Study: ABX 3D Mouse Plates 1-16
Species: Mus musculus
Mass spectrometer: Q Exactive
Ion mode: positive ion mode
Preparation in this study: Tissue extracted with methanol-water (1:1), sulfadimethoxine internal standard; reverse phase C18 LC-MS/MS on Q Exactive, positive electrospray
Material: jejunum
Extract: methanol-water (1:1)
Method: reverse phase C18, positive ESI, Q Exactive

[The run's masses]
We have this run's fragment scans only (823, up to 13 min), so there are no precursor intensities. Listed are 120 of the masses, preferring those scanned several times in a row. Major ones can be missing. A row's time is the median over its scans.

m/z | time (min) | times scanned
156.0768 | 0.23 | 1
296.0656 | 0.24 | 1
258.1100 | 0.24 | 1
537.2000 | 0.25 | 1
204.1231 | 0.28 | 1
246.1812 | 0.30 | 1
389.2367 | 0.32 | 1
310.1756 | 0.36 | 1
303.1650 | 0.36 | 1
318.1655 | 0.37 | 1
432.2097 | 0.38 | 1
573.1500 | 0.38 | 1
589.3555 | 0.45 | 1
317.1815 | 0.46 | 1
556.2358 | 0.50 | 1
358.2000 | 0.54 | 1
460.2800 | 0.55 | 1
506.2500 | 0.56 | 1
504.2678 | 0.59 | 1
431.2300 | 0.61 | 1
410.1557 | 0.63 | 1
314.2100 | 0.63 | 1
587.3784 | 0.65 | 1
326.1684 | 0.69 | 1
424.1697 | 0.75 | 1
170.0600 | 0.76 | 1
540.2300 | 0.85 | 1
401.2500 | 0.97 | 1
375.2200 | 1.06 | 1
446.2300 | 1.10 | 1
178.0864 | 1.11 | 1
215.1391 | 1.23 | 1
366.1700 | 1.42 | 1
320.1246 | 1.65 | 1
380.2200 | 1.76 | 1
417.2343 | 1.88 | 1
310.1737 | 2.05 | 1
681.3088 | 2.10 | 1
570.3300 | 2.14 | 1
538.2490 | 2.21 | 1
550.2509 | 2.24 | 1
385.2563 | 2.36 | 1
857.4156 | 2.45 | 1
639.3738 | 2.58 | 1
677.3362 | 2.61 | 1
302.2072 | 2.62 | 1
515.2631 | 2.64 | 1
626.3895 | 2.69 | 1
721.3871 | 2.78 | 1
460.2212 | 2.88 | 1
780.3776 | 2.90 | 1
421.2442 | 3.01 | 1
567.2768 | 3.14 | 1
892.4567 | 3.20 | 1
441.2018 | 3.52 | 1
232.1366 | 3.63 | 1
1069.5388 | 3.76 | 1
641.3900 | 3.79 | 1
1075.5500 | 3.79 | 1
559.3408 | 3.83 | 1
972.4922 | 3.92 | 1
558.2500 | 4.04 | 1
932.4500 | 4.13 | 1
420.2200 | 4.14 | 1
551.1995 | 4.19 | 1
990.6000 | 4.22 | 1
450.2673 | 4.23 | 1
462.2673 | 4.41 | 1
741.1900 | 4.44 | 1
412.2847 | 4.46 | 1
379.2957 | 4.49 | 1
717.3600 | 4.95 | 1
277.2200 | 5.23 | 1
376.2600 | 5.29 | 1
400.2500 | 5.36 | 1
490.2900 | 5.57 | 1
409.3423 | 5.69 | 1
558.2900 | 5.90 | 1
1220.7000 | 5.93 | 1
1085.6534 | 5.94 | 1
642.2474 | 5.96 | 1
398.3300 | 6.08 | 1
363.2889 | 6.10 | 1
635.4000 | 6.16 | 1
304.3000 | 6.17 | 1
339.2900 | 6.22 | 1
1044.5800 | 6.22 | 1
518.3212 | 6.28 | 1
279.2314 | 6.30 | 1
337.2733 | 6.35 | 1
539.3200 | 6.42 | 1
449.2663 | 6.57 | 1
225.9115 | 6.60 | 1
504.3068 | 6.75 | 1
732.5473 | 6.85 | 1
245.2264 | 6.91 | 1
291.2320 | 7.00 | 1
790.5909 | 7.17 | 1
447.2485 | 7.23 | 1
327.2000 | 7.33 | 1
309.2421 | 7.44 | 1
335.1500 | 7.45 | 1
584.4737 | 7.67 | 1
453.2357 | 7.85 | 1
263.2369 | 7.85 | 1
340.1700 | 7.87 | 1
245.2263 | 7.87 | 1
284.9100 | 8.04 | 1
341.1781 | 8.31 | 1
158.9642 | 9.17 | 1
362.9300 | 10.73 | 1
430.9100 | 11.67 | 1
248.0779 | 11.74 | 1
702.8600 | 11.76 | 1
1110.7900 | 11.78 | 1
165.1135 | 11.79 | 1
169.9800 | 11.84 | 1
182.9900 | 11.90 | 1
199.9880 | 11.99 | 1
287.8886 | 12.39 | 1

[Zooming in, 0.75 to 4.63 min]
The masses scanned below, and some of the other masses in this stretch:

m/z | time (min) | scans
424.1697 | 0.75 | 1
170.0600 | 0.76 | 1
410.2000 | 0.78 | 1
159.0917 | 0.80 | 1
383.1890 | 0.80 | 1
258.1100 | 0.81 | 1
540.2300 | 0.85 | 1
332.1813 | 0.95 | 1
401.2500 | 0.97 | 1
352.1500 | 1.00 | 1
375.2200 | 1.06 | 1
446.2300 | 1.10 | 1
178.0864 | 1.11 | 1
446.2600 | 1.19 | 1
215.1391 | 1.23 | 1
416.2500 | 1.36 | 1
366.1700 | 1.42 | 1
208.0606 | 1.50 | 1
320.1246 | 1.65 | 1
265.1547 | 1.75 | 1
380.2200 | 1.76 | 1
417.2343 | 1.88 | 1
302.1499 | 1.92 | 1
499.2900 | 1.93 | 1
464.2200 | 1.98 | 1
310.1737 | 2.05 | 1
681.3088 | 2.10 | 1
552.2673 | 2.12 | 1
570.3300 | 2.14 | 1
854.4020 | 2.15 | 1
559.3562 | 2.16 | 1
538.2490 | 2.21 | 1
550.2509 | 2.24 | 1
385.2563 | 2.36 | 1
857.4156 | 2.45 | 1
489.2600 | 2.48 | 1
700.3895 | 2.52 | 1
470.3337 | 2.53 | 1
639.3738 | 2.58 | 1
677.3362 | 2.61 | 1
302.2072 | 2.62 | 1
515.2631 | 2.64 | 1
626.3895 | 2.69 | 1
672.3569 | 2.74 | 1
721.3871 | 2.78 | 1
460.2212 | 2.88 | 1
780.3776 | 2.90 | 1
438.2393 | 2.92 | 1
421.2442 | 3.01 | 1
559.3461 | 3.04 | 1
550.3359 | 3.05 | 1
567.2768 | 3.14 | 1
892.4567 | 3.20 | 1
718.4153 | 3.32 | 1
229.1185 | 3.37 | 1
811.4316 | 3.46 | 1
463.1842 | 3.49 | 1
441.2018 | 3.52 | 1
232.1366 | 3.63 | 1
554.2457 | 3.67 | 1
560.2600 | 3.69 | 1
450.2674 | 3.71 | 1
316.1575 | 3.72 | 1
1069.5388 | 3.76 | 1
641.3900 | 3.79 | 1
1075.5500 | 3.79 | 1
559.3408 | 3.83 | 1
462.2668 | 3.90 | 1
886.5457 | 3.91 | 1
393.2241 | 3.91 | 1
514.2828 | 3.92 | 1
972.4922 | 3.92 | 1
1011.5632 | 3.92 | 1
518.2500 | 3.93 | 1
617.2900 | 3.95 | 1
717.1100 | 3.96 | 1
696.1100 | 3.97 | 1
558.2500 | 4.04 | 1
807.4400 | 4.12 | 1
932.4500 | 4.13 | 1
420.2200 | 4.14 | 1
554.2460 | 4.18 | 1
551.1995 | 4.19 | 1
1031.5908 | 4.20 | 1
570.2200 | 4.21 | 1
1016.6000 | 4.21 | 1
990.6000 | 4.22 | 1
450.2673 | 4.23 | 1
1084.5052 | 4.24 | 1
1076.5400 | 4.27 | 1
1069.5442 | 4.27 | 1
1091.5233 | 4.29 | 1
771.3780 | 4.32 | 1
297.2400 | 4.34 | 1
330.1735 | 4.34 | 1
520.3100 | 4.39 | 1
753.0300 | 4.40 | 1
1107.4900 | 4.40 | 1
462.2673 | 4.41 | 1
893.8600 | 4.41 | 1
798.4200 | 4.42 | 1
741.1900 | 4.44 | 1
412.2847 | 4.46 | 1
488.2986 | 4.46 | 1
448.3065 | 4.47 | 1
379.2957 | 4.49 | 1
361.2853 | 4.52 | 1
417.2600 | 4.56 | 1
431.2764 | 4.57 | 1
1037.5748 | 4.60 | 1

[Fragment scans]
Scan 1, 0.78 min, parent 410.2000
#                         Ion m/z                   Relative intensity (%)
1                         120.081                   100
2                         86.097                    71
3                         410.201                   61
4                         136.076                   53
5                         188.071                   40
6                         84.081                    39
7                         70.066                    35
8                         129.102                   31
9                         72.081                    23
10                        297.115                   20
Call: C16H29N5NaO6+; most likely C16H29N5O6 as [M+Na]+. No structure assigned. This ion alone may not settle the call. (p = 0.79).
Annotated peaks: m/z 410.201 C16H29N5NaO6+ precursor | m/z 188.071 C11H10NO2+ | m/z 136.076 C8H10NO+ | m/z 120.081 C8H10N+ | m/z 86.097 C5H12N+ | m/z 84.081 C5H10N+ | m/z 72.081 C4H10N+ | m/z 70.066 C4H8N+

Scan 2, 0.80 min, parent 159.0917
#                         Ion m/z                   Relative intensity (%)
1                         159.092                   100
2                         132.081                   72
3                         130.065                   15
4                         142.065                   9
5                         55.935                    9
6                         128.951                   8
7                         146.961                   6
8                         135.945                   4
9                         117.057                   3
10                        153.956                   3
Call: Ion formula C10H11N2+; adduct and structure open. This scan alone may not settle the call. (p = 0.97).
Annotated peaks: m/z 159.092 C10H11N2+ precursor | m/z 142.065 C10H8N+ (loss of NH3) | m/z 132.081 C9H10N+ (loss of HCN) | m/z 130.065 C9H8N+ (loss of CH3N)

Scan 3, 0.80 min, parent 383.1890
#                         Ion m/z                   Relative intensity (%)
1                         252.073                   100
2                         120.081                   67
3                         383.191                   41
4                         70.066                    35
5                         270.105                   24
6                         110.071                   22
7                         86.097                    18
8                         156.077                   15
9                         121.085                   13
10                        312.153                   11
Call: Tentative composition C15H28N4NaO6+. (p = 0.69).
Annotated peaks: m/z 383.191 C15H28N4NaO6+ precursor | m/z 312.153 C12H23N3NaO5+ (loss of C3H5NO) | m/z 270.105 C9H17N3NaO5+ | m/z 252.073 C9H13N2NaO5+• | m/z 156.077 C6H10N3O2+ | m/z 120.081 C8H10N+ | m/z 110.071 C5H8N3+ | m/z 86.097 C5H12N+ | m/z 70.066 C4H8N+

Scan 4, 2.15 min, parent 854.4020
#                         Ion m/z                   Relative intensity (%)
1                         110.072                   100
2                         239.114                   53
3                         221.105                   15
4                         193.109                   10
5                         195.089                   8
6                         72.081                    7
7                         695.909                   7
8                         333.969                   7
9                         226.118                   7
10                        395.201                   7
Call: Tentative composition C40H56N9O12+. This ion alone may not settle the call. (p = 0.56).
Annotated peaks: m/z 239.114 C10H15N4O3+ | m/z 221.105 C12H15NO3+• | m/z 193.109 C9H13N4O+ | m/z 110.072 C5H8N3+ | m/z 72.081 C4H10N+

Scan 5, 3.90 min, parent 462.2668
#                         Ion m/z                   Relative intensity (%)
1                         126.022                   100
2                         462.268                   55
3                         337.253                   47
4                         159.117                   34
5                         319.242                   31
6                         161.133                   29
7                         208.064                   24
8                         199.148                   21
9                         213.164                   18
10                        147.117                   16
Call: Tentative composition C26H40NO4S+. (p = 0.64).
Annotated peaks: m/z 462.268 C26H40NO4S+ precursor | m/z 337.253 C24H33O+ | m/z 319.242 C24H31+ | m/z 213.164 C16H21+ | m/z 208.064 C7H14NO4S+ | m/z 199.148 C15H19+ | m/z 161.133 C12H17+ | m/z 159.117 C12H15+ | m/z 147.117 C11H15+ | m/z 126.022 C2H8NO3S+

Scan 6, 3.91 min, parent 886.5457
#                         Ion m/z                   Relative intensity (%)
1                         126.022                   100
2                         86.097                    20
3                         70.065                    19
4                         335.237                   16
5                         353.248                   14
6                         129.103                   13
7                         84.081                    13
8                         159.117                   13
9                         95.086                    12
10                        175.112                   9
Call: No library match. No confident formula. By mass alone: 159.117 C12H15+, 95.086 C7H11+, 86.097 C5H12N+, 84.081 C5H10N+, 70.065 C4H8N+. Commonly read as 86.097 (leucine or isoleucine immonium), 70.065 (proline immonium), though other structures fit.

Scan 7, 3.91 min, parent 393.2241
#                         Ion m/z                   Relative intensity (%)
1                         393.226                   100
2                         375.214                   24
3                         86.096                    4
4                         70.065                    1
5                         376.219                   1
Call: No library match. Tentative formulas, best first: C17H33N2O8+, score 0.49. Mass differences fit H2O to 375.214. By mass alone: 86.096 C5H12N+, 70.065 C4H8N+.

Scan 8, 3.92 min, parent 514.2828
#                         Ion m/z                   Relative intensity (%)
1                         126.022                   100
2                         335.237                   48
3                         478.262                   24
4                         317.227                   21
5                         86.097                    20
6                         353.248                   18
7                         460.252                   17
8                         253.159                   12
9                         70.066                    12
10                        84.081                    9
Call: [M+H]+ of C26H43NO7S; best candidate, uncertain: 7-oxo-taurodeoxycholate, CC(CCC(=O)NCCS(=O)(=O)O)C1CCC2C3C(=O)CC4CC(O)CCC4(C)C3CC(O)C12C. (p = 0.53). Class: Steroids and steroid derivatives.
Ranked candidates for C26H43NO7S [M+H]+: 7-oxo-taurodeoxycholate, CC(CCC(=O)NCCS(=O)(=O)O)C1CCC2C3C(=O)CC4CC(O)CCC4(C)C3CC(O)C12C, p=0.53 | other, p=0.47
Annotated peaks: m/z 478.262 C26H40NO5S+ (loss of 2 H2O) | m/z 460.252 C26H38NO4S+ (loss of 3 H2O) | m/z 353.248 C24H33O2+ | m/z 335.237 C24H31O+ | m/z 317.227 C24H29+ | m/z 253.159 C18H21O+ | m/z 126.022 C2H8NO3S+ | m/z 86.097 C5H12N+ | m/z 84.081 C5H10N+ | m/z 70.066 C4H8N+

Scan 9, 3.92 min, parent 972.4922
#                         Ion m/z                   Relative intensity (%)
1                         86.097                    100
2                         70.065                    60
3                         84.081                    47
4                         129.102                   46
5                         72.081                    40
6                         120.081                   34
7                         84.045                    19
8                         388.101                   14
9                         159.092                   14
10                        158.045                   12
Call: C50H67N8O12+; most likely C50H66N8O12 as [M+H]+. No structure assigned. What was isolated is the M+1 isotope of that ion. (p = 0.72)

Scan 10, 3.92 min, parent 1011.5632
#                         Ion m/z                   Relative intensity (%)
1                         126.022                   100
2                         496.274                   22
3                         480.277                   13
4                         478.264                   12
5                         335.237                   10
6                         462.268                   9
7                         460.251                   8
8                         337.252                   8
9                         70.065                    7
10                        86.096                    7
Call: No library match. No confident formula. By mass alone: 86.096 C5H12N+, 70.065 C4H8N+.

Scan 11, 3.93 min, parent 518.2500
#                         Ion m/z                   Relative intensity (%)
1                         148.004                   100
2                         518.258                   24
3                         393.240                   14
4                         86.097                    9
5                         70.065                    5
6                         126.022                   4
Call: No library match. No confident formula. By mass alone: 86.097 C5H12N+, 70.065 C4H8N+.

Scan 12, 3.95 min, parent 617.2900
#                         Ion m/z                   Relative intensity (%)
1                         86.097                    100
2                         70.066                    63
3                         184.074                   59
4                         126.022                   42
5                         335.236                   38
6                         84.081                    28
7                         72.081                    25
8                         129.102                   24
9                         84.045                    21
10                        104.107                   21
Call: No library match. No confident formula. By mass alone: 104.107 C5H14NO+, 86.097 C5H12N+, 84.081 C5H10N+, 84.045 C4H6NO+, 72.081 C4H10N+, 70.066 C4H8N+. Commonly read as 104.107 (choline), 84.081 (lysine or pipecolate immonium), 84.045 (glutamate or glutamine fragment), though other structures fit.

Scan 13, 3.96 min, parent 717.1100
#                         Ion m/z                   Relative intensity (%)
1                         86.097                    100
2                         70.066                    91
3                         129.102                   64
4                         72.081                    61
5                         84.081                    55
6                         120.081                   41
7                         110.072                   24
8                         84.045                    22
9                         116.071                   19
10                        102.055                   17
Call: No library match. Tentative formulas, best first: C23H29N2O24+, score 0.23. By mass alone: 120.081 C8H10N+, 116.071 C5H10NO2+, 102.055 C4H8NO2+, 86.097 C5H12N+, 84.081 C5H10N+, 84.045 C4H6NO+, 72.081 C4H10N+, 70.066 C4H8N+. Commonly read as 120.081 (phenylalanine immonium), 86.097 (leucine or isoleucine immonium), 84.081 (lysine or pipecolate immonium), though other structures fit.

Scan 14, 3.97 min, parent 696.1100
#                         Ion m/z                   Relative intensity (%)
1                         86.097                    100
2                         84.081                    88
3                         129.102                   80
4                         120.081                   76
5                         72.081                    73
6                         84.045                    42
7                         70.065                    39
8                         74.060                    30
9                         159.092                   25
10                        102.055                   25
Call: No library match. No confident formula. By mass alone: 159.092 C10H11N2+, 120.081 C8H10N+, 102.055 C4H8NO2+, 86.097 C5H12N+, 84.081 C5H10N+, 84.045 C4H6NO+, 74.060 C3H8NO+, 72.081 C4H10N+, 70.065 C4H8N+. Commonly read as 159.092 (tryptophan immonium), 120.081 (phenylalanine immonium), 86.097 (leucine or isoleucine immonium), though other structures fit.

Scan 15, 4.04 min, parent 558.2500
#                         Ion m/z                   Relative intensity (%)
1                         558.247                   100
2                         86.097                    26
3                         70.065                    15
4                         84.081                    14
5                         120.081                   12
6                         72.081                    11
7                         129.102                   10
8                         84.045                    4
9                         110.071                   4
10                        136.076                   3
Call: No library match. Tentative formulas, best first: C21H40N3O14+, score 0.37. By mass alone: 136.076 C8H10NO+, 120.081 C8H10N+, 110.071 C5H8N3+, 86.097 C5H12N+, 84.081 C5H10N+, 84.045 C4H6NO+, 72.081 C4H10N+, 70.065 C4H8N+. Commonly read as 120.081 (phenylalanine immonium), 110.071 (histidine immonium), 86.097 (leucine or isoleucine immonium), though other structures fit.

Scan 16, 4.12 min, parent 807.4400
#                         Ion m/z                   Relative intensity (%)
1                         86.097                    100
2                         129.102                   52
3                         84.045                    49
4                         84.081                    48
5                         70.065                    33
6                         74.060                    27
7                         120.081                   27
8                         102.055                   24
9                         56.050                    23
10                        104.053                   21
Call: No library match. No confident formula. By mass alone: 120.081 C8H10N+, 102.055 C4H8NO2+, 86.097 C5H12N+, 84.081 C5H10N+, 84.045 C4H6NO+, 74.060 C3H8NO+, 70.065 C4H8N+, 56.050 C3H6N+. Commonly read as 120.081 (phenylalanine immonium), 86.097 (leucine or isoleucine immonium), 84.081 (lysine or pipecolate immonium), though other structures fit.

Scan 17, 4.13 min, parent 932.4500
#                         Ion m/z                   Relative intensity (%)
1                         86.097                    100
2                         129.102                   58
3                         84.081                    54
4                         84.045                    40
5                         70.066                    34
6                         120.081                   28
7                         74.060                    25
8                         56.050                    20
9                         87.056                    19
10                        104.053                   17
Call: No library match. No confident formula. By mass alone: 120.081 C8H10N+, 87.056 C3H7N2O+, 86.097 C5H12N+, 84.081 C5H10N+, 84.045 C4H6NO+, 74.060 C3H8NO+, 70.066 C4H8N+, 56.050 C3H6N+. Commonly read as 120.081 (phenylalanine immonium), 86.097 (leucine or isoleucine immonium), 84.081 (lysine or pipecolate immonium), though other structures fit.

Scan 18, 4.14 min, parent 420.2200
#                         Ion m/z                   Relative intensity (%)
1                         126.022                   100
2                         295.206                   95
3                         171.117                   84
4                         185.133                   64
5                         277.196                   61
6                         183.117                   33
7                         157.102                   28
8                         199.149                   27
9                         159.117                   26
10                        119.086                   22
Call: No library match. Tentative formulas, best first: C23H34NO4S+, score 0.83; C26H31ClN3+, score 0.15. If right, neutral C23H33NO4S, [M+H]+. Under C23H34NO4S+: assigned ions: 295.206 C21H27O+, 277.196 C21H25+, 199.149 C15H19+, 185.133 C14H17+, 183.117 C14H15+, 171.117 C13H15+, 159.117 C12H15+, 157.102 C12H13+, 126.022 C2H8NO3S+, 119.086 C9H11+.

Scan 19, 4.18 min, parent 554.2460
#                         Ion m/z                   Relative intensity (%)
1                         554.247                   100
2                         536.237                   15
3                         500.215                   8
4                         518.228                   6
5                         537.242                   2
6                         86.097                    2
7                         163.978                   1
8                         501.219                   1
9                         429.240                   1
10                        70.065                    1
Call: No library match. No confident formula. Mass differences fit H2O to 536.237, 3 H2O to 500.215. By mass alone: 86.097 C5H12N+, 70.065 C4H8N+.

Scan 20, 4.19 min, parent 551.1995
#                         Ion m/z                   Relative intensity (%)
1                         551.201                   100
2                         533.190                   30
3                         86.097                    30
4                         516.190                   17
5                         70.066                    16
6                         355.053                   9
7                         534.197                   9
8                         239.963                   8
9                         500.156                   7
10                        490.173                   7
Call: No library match. Tentative formulas, best first: C27H32N2NaO9+, score 0.77. If right, neutral C27H32N2O9, [M+Na]+. Under C27H32N2NaO9+: peaks explained: 533.190 C27H30N2NaO8+, 355.053 C15H12N2NaO7+, 86.097 C5H12N+, 70.066 C4H8N+. Mass differences fit H2O to 533.190.

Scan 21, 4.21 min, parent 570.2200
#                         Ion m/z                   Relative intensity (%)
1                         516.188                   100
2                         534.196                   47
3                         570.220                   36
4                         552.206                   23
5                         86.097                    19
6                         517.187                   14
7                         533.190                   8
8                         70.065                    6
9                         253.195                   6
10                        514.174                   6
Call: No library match. No confident formula. Mass differences fit 3 H2O to 516.188. By mass alone: 86.097 C5H12N+, 70.065 C4H8N+. Commonly read as 86.097 (leucine or isoleucine immonium), though other structures fit.

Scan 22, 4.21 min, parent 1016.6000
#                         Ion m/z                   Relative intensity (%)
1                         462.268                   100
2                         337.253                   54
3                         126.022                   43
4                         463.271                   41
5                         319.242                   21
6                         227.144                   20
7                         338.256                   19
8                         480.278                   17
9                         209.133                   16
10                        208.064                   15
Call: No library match. No confident formula.

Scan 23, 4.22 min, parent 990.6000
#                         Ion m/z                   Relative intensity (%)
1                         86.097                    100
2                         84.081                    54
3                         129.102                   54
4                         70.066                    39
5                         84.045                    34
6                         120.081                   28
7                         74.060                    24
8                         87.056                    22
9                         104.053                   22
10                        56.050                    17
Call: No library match. No confident formula. By mass alone: 120.081 C8H10N+, 87.056 C3H7N2O+, 86.097 C5H12N+, 84.081 C5H10N+, 84.045 C4H6NO+, 74.060 C3H8NO+, 70.066 C4H8N+, 56.050 C3H6N+. Commonly read as 120.081 (phenylalanine immonium), 86.097 (leucine or isoleucine immonium), 84.081 (lysine or pipecolate immonium), though other structures fit.

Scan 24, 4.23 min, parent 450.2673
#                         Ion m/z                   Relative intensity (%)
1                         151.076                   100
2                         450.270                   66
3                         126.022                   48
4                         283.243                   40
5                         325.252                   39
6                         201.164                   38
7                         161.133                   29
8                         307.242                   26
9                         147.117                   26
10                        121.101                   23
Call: Ion formula C25H40NO4S+; adduct and structure open. (p = 0.96). Class: Steroids and steroid derivatives. This scan alone may not settle the call.
Annotated peaks: m/z 450.270 C25H40NO4S+ precursor | m/z 325.252 C23H33O+ | m/z 307.242 C23H31+ | m/z 283.243 C21H31+ | m/z 201.164 C15H21+ | m/z 161.133 C12H17+ | m/z 151.076 C9H11O2+ | m/z 147.117 C11H15+ | m/z 126.022 C2H8NO3S+ | m/z 121.101 C9H13+

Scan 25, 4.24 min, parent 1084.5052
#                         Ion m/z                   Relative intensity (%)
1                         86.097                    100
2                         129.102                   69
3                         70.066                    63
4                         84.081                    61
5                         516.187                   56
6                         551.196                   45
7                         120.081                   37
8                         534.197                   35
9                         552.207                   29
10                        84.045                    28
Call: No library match. No confident formula. By mass alone: 120.081 C8H10N+, 86.097 C5H12N+, 84.081 C5H10N+, 84.045 C4H6NO+, 70.066 C4H8N+. Commonly read as 120.081 (phenylalanine immonium), 86.097 (leucine or isoleucine immonium), 84.081 (lysine or pipecolate immonium), though other structures fit.

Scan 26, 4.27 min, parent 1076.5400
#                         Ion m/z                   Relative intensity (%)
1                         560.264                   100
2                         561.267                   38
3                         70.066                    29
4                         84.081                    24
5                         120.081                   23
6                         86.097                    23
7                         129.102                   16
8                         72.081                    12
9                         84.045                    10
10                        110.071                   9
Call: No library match. No confident formula. By mass alone: 120.081 C8H10N+, 110.071 C5H8N3+, 86.097 C5H12N+, 84.081 C5H10N+, 84.045 C4H6NO+, 72.081 C4H10N+, 70.066 C4H8N+. Commonly read as 120.081 (phenylalanine immonium), 86.097 (leucine or isoleucine immonium), 84.081 (lysine or pipecolate immonium), though other structures fit.

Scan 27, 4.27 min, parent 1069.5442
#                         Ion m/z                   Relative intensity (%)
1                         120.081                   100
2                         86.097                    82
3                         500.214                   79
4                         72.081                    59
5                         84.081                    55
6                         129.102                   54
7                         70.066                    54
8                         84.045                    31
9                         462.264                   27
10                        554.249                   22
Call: Tentative composition C52H90KN2O14S2+. This ion alone may not settle the call. (p = 0.85).
Annotated peaks: m/z 120.081 C8H10N+ | m/z 86.097 C5H12N+ | m/z 84.081 C5H10N+ | m/z 84.045 C4H6NO+ | m/z 72.081 C4H10N+ | m/z 70.066 C4H8N+

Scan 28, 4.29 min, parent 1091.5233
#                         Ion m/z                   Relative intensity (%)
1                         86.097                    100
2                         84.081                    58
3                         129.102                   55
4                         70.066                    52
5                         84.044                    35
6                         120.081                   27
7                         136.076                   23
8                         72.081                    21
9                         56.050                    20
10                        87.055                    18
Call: Tentative composition C52H89KN2NaO14S2+. This ion alone may not settle the call. (p = 0.67).
Annotated peaks: m/z 136.076 C8H10NO+ | m/z 120.081 C8H10N+ | m/z 87.055 C3H7N2O+ | m/z 86.097 C5H12N+ | m/z 84.081 C5H10N+ | m/z 84.044 C4H6NO+ | m/z 72.081 C4H10N+ | m/z 70.066 C4H8N+ | m/z 56.050 C3H6N+

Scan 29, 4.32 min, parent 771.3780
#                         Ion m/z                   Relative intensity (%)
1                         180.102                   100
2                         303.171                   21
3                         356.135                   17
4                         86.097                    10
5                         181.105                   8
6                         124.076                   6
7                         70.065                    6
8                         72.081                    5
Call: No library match. No confident formula. By mass alone: 124.076 C7H10NO+, 86.097 C5H12N+, 72.081 C4H10N+, 70.065 C4H8N+.

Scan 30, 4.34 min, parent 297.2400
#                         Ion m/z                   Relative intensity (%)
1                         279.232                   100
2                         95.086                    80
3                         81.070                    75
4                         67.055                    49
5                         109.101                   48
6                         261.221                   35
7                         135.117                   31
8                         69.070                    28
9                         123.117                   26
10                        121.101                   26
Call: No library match. No confident formula. By mass alone: 95.086 C7H11+, 81.070 C6H9+, 69.070 C5H9+, 67.055 C5H7+.

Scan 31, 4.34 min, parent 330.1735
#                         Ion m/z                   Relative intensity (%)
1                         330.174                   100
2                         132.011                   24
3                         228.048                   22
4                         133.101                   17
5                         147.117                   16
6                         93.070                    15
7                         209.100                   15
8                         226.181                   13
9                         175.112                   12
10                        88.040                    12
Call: Tentative composition C16H28NO4S+. (p = 0.75).
Ranked candidates for C16H27NO4S [M+H]+: COC(=O)CCCCCCC=CCCC1NC(C(=O)O)CS1 (in silico), p=0.11 | other, p=0.89
Annotated peaks: m/z 330.174 C16H28NO4S+ precursor | m/z 226.181 C13H24NO2+ | m/z 209.100 C12H17OS+ | m/z 175.112 C12H15O+ | m/z 147.117 C11H15+ | m/z 133.101 C10H13+ | m/z 132.011 C4H6NO2S+ | m/z 93.070 C7H9+ | m/z 88.040 C3H6NO2+

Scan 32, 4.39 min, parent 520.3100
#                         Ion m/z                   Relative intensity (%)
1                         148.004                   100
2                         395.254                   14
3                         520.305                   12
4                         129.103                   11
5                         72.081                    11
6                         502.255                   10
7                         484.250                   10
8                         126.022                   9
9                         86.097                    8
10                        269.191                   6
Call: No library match. No confident formula. By mass alone: 86.097 C5H12N+, 72.081 C4H10N+.

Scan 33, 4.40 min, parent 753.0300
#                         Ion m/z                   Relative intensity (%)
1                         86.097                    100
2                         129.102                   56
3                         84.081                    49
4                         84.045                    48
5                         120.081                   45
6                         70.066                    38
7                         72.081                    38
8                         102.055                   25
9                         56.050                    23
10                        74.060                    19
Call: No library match. No confident formula. By mass alone: 120.081 C8H10N+, 102.055 C4H8NO2+, 86.097 C5H12N+, 84.081 C5H10N+, 84.045 C4H6NO+, 74.060 C3H8NO+, 72.081 C4H10N+, 70.066 C4H8N+, 56.050 C3H6N+. Commonly read as 120.081 (phenylalanine immonium), 86.097 (leucine or isoleucine immonium), 84.081 (lysine or pipecolate immonium), though other structures fit.

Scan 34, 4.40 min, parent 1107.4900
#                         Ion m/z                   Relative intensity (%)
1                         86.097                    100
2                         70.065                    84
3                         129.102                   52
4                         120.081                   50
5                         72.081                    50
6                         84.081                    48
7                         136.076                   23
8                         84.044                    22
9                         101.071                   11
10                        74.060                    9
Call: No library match. No confident formula. By mass alone: 136.076 C8H10NO+, 120.081 C8H10N+, 101.071 C4H9N2O+, 86.097 C5H12N+, 84.081 C5H10N+, 84.044 C4H6NO+, 74.060 C3H8NO+, 72.081 C4H10N+, 70.065 C4H8N+. Commonly read as 136.076 (tyrosine immonium), 120.081 (phenylalanine immonium), 86.097 (leucine or isoleucine immonium), though other structures fit.

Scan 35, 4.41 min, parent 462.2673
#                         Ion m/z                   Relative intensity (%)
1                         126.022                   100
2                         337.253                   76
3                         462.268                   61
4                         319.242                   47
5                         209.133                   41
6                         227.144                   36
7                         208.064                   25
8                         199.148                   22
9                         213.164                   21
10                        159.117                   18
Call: Tentative composition C26H40NO4S+. (p = 0.64).
Annotated peaks: m/z 462.268 C26H40NO4S+ precursor | m/z 337.253 C24H33O+ | m/z 319.242 C24H31+ | m/z 227.144 C16H19O+ | m/z 213.164 C16H21+ | m/z 209.133 C16H17+ | m/z 208.064 C7H14NO4S+ | m/z 199.148 C15H19+ | m/z 159.117 C12H15+ | m/z 126.022 C2H8NO3S+

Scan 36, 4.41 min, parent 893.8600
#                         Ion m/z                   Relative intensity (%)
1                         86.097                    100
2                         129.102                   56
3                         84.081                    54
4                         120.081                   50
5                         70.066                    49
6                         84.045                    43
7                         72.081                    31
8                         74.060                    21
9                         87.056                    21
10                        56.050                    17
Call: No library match. No confident formula. By mass alone: 120.081 C8H10N+, 87.056 C3H7N2O+, 86.097 C5H12N+, 84.081 C5H10N+, 84.045 C4H6NO+, 74.060 C3H8NO+, 72.081 C4H10N+, 70.066 C4H8N+, 56.050 C3H6N+. Commonly read as 120.081 (phenylalanine immonium), 86.097 (leucine or isoleucine immonium), 84.081 (lysine or pipecolate immonium), though other structures fit.

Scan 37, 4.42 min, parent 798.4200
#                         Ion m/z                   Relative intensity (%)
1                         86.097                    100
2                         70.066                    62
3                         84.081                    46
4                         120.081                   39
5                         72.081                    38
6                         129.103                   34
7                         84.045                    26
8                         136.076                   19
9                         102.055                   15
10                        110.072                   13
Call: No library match. No confident formula. By mass alone: 136.076 C8H10NO+, 120.081 C8H10N+, 102.055 C4H8NO2+, 86.097 C5H12N+, 84.081 C5H10N+, 84.045 C4H6NO+, 72.081 C4H10N+, 70.066 C4H8N+. Commonly read as 136.076 (tyrosine immonium), 120.081 (phenylalanine immonium), 86.097 (leucine or isoleucine immonium), though other structures fit.

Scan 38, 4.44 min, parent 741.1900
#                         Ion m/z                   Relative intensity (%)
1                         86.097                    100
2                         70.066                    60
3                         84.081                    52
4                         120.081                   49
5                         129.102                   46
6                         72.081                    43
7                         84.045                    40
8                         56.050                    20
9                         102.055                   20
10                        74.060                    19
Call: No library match. No confident formula. By mass alone: 120.081 C8H10N+, 102.055 C4H8NO2+, 86.097 C5H12N+, 84.081 C5H10N+, 84.045 C4H6NO+, 74.060 C3H8NO+, 72.081 C4H10N+, 70.066 C4H8N+, 56.050 C3H6N+. Commonly read as 120.081 (phenylalanine immonium), 86.097 (leucine or isoleucine immonium), 84.081 (lysine or pipecolate immonium), though other structures fit.

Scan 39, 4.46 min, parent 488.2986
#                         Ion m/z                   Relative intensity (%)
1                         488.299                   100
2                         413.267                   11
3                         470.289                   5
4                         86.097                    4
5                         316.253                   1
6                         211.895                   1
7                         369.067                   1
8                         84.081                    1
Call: [M+Na]+ of C26H43NO6; probably glycocholic acid, CC(CCC(=O)NCC(=O)O)C1CCC2C3C(O)CC4CC(O)CCC4(C)C3CC(O)C12C or a near isomer. (p = 0.80). Class: Steroids and steroid derivatives.
Annotated peaks: m/z 488.299 C26H43NNaO6+ precursor | m/z 470.289 C26H41NNaO5+ (loss of H2O) | m/z 413.267 C24H38NaO4+ (loss of C2H5NO2) | m/z 86.097 C5H12N+ | m/z 84.081 C5H10N+

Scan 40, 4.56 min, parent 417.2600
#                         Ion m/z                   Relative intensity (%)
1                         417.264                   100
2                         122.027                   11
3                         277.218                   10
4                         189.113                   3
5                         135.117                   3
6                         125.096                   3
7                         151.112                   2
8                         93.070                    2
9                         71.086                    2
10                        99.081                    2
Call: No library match. No confident formula. By mass alone: 151.112 C10H15O+, 135.117 C10H15+, 125.096 C8H13O+, 99.081 C6H11O+, 93.070 C7H9+, 71.086 C5H11+.

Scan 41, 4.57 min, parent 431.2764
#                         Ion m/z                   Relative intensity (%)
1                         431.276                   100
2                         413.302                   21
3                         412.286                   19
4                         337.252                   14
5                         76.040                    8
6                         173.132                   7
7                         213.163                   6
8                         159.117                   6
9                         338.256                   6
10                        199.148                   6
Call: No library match. No confident formula. By mass alone: 173.132 C13H17+, 159.117 C12H15+, 76.040 C2H6NO2+.

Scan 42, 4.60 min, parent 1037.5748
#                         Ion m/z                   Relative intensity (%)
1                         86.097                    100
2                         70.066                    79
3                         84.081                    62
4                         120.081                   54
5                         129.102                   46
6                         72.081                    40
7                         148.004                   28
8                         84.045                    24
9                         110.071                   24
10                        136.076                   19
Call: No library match. No confident formula. By mass alone: 136.076 C8H10NO+, 120.081 C8H10N+, 110.071 C5H8N3+, 86.097 C5H12N+, 84.081 C5H10N+, 84.045 C4H6NO+, 72.081 C4H10N+, 70.066 C4H8N+. Commonly read as 136.076 (tyrosine immonium), 120.081 (phenylalanine immonium), 110.071 (histidine immonium), though other structures fit.

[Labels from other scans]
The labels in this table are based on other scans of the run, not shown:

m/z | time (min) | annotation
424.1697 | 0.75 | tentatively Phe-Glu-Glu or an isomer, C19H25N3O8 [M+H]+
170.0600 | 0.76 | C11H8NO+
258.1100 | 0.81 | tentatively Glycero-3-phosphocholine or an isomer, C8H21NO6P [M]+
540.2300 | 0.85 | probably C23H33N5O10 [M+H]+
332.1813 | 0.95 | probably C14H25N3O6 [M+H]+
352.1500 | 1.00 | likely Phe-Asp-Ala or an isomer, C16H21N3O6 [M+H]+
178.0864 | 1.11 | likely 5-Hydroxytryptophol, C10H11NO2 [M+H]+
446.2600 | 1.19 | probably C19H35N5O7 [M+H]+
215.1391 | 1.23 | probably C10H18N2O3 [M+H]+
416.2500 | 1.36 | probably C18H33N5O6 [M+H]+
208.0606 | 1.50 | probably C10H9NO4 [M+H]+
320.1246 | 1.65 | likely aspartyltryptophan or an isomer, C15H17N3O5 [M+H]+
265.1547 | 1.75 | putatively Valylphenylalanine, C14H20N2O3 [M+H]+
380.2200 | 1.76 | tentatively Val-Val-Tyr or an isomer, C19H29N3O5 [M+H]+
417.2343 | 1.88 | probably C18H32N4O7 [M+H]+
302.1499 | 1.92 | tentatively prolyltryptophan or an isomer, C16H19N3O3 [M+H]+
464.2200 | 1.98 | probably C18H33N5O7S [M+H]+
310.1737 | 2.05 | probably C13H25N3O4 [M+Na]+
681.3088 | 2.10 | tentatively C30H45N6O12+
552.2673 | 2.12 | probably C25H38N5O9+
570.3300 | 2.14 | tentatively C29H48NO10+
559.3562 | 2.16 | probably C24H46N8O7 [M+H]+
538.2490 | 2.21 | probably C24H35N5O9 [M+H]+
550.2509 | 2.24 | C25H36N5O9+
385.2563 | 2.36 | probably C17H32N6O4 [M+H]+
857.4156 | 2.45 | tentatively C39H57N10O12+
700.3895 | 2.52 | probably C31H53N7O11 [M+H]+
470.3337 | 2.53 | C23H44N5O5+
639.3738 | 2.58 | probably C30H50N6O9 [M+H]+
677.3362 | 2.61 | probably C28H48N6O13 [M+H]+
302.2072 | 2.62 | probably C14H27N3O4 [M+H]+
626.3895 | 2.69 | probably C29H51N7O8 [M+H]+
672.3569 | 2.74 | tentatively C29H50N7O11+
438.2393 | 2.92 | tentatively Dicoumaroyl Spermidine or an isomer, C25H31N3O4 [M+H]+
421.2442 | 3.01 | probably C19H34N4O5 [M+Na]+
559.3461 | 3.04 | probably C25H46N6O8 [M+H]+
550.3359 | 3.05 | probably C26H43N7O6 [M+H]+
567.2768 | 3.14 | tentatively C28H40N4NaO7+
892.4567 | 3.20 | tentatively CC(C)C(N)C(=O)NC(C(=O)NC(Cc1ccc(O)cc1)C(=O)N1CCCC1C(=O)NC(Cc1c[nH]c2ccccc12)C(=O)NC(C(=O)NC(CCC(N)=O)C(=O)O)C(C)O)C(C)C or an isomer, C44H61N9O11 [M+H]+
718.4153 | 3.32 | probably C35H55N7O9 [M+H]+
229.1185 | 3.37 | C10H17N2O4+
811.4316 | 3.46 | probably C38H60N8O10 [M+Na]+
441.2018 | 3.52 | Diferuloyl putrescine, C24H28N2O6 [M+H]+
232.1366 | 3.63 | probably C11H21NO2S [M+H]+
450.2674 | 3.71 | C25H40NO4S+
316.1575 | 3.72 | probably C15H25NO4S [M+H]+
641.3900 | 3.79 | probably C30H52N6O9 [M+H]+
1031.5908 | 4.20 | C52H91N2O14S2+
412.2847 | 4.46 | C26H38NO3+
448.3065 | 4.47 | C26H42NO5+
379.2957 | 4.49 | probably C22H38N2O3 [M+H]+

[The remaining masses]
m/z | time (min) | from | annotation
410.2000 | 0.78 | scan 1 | probably C16H29N5O6 [M+Na]+
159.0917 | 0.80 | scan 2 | probably C10H11N2+
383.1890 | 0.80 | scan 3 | tentatively C15H28N4NaO6+
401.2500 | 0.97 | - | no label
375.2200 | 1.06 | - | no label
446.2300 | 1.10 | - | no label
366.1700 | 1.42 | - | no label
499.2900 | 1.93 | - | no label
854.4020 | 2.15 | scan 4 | tentatively C40H56N9O12+
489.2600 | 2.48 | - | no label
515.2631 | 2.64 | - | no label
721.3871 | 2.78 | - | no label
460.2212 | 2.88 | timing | probably [M+Na]+ of the molecule that gives 438.2393 (tentatively Dicoumaroyl Spermidine or an isomer)
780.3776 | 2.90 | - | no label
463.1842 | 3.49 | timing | probably [M+Na]+ of the molecule that gives 441.2018 (Diferuloyl putrescine)
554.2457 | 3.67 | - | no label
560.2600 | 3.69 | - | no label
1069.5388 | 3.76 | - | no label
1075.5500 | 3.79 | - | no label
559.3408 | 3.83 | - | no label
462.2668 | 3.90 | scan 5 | tentatively C26H40NO4S+
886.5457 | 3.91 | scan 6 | no label
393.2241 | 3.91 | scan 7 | no label
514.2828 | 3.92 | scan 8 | tentatively 7-oxo-taurodeoxycholate, C26H43NO7S [M+H]+
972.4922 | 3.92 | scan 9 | perhaps an isotope peak of C50H67N8O12+
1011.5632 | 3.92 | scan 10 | no label
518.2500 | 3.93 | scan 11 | no label
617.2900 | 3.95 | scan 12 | no label
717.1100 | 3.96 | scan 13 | no label
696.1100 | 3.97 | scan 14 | no label
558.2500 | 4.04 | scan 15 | no label
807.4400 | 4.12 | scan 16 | no label
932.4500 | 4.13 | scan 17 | no label
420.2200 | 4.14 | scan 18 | no label
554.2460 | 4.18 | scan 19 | no label
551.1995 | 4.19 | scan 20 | no label
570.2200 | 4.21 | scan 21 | no label
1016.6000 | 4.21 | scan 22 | no label
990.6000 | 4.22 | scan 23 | no label
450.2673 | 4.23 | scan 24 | probably C25H40NO4S+
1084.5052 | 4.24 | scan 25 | no label
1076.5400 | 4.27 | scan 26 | no label
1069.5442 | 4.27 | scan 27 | tentatively C52H90KN2O14S2+
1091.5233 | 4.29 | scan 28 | tentatively C52H89KN2NaO14S2+
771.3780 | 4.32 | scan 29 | no label
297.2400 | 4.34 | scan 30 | no label
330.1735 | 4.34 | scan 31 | tentatively C16H28NO4S+
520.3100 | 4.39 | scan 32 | no label
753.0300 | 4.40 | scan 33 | no label
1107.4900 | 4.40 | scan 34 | no label
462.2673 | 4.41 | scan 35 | tentatively C26H40NO4S+
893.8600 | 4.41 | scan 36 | no label
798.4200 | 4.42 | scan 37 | no label
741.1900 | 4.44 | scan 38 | no label
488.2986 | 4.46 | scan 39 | likely glycocholic acid or an isomer, C26H43NO6 [M+Na]+
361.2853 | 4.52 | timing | probably [M+H-H2O]+ of the molecule that gives 379.2957 (C22H38N2O3)
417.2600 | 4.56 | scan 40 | no label
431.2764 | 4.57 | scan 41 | no label
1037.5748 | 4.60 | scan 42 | no label

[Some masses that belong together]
- At 2.92 min, 2 masses probably come from one molecule, tentatively Dicoumaroyl Spermidine or an isomer (C25H31N3O4): 438.2393 [M+H]+ and 460.2212 [M+Na]+.
- At 3.52 min, 2 masses probably come from one molecule, Diferuloyl putrescine (C24H28N2O6): 441.2018 [M+H]+ and 463.1842 [M+Na]+.
- At 4.49 min, 2 masses probably come from one molecule, C22H38N2O3: 379.2957 [M+H]+ and 361.2853 [M+H-H2O]+.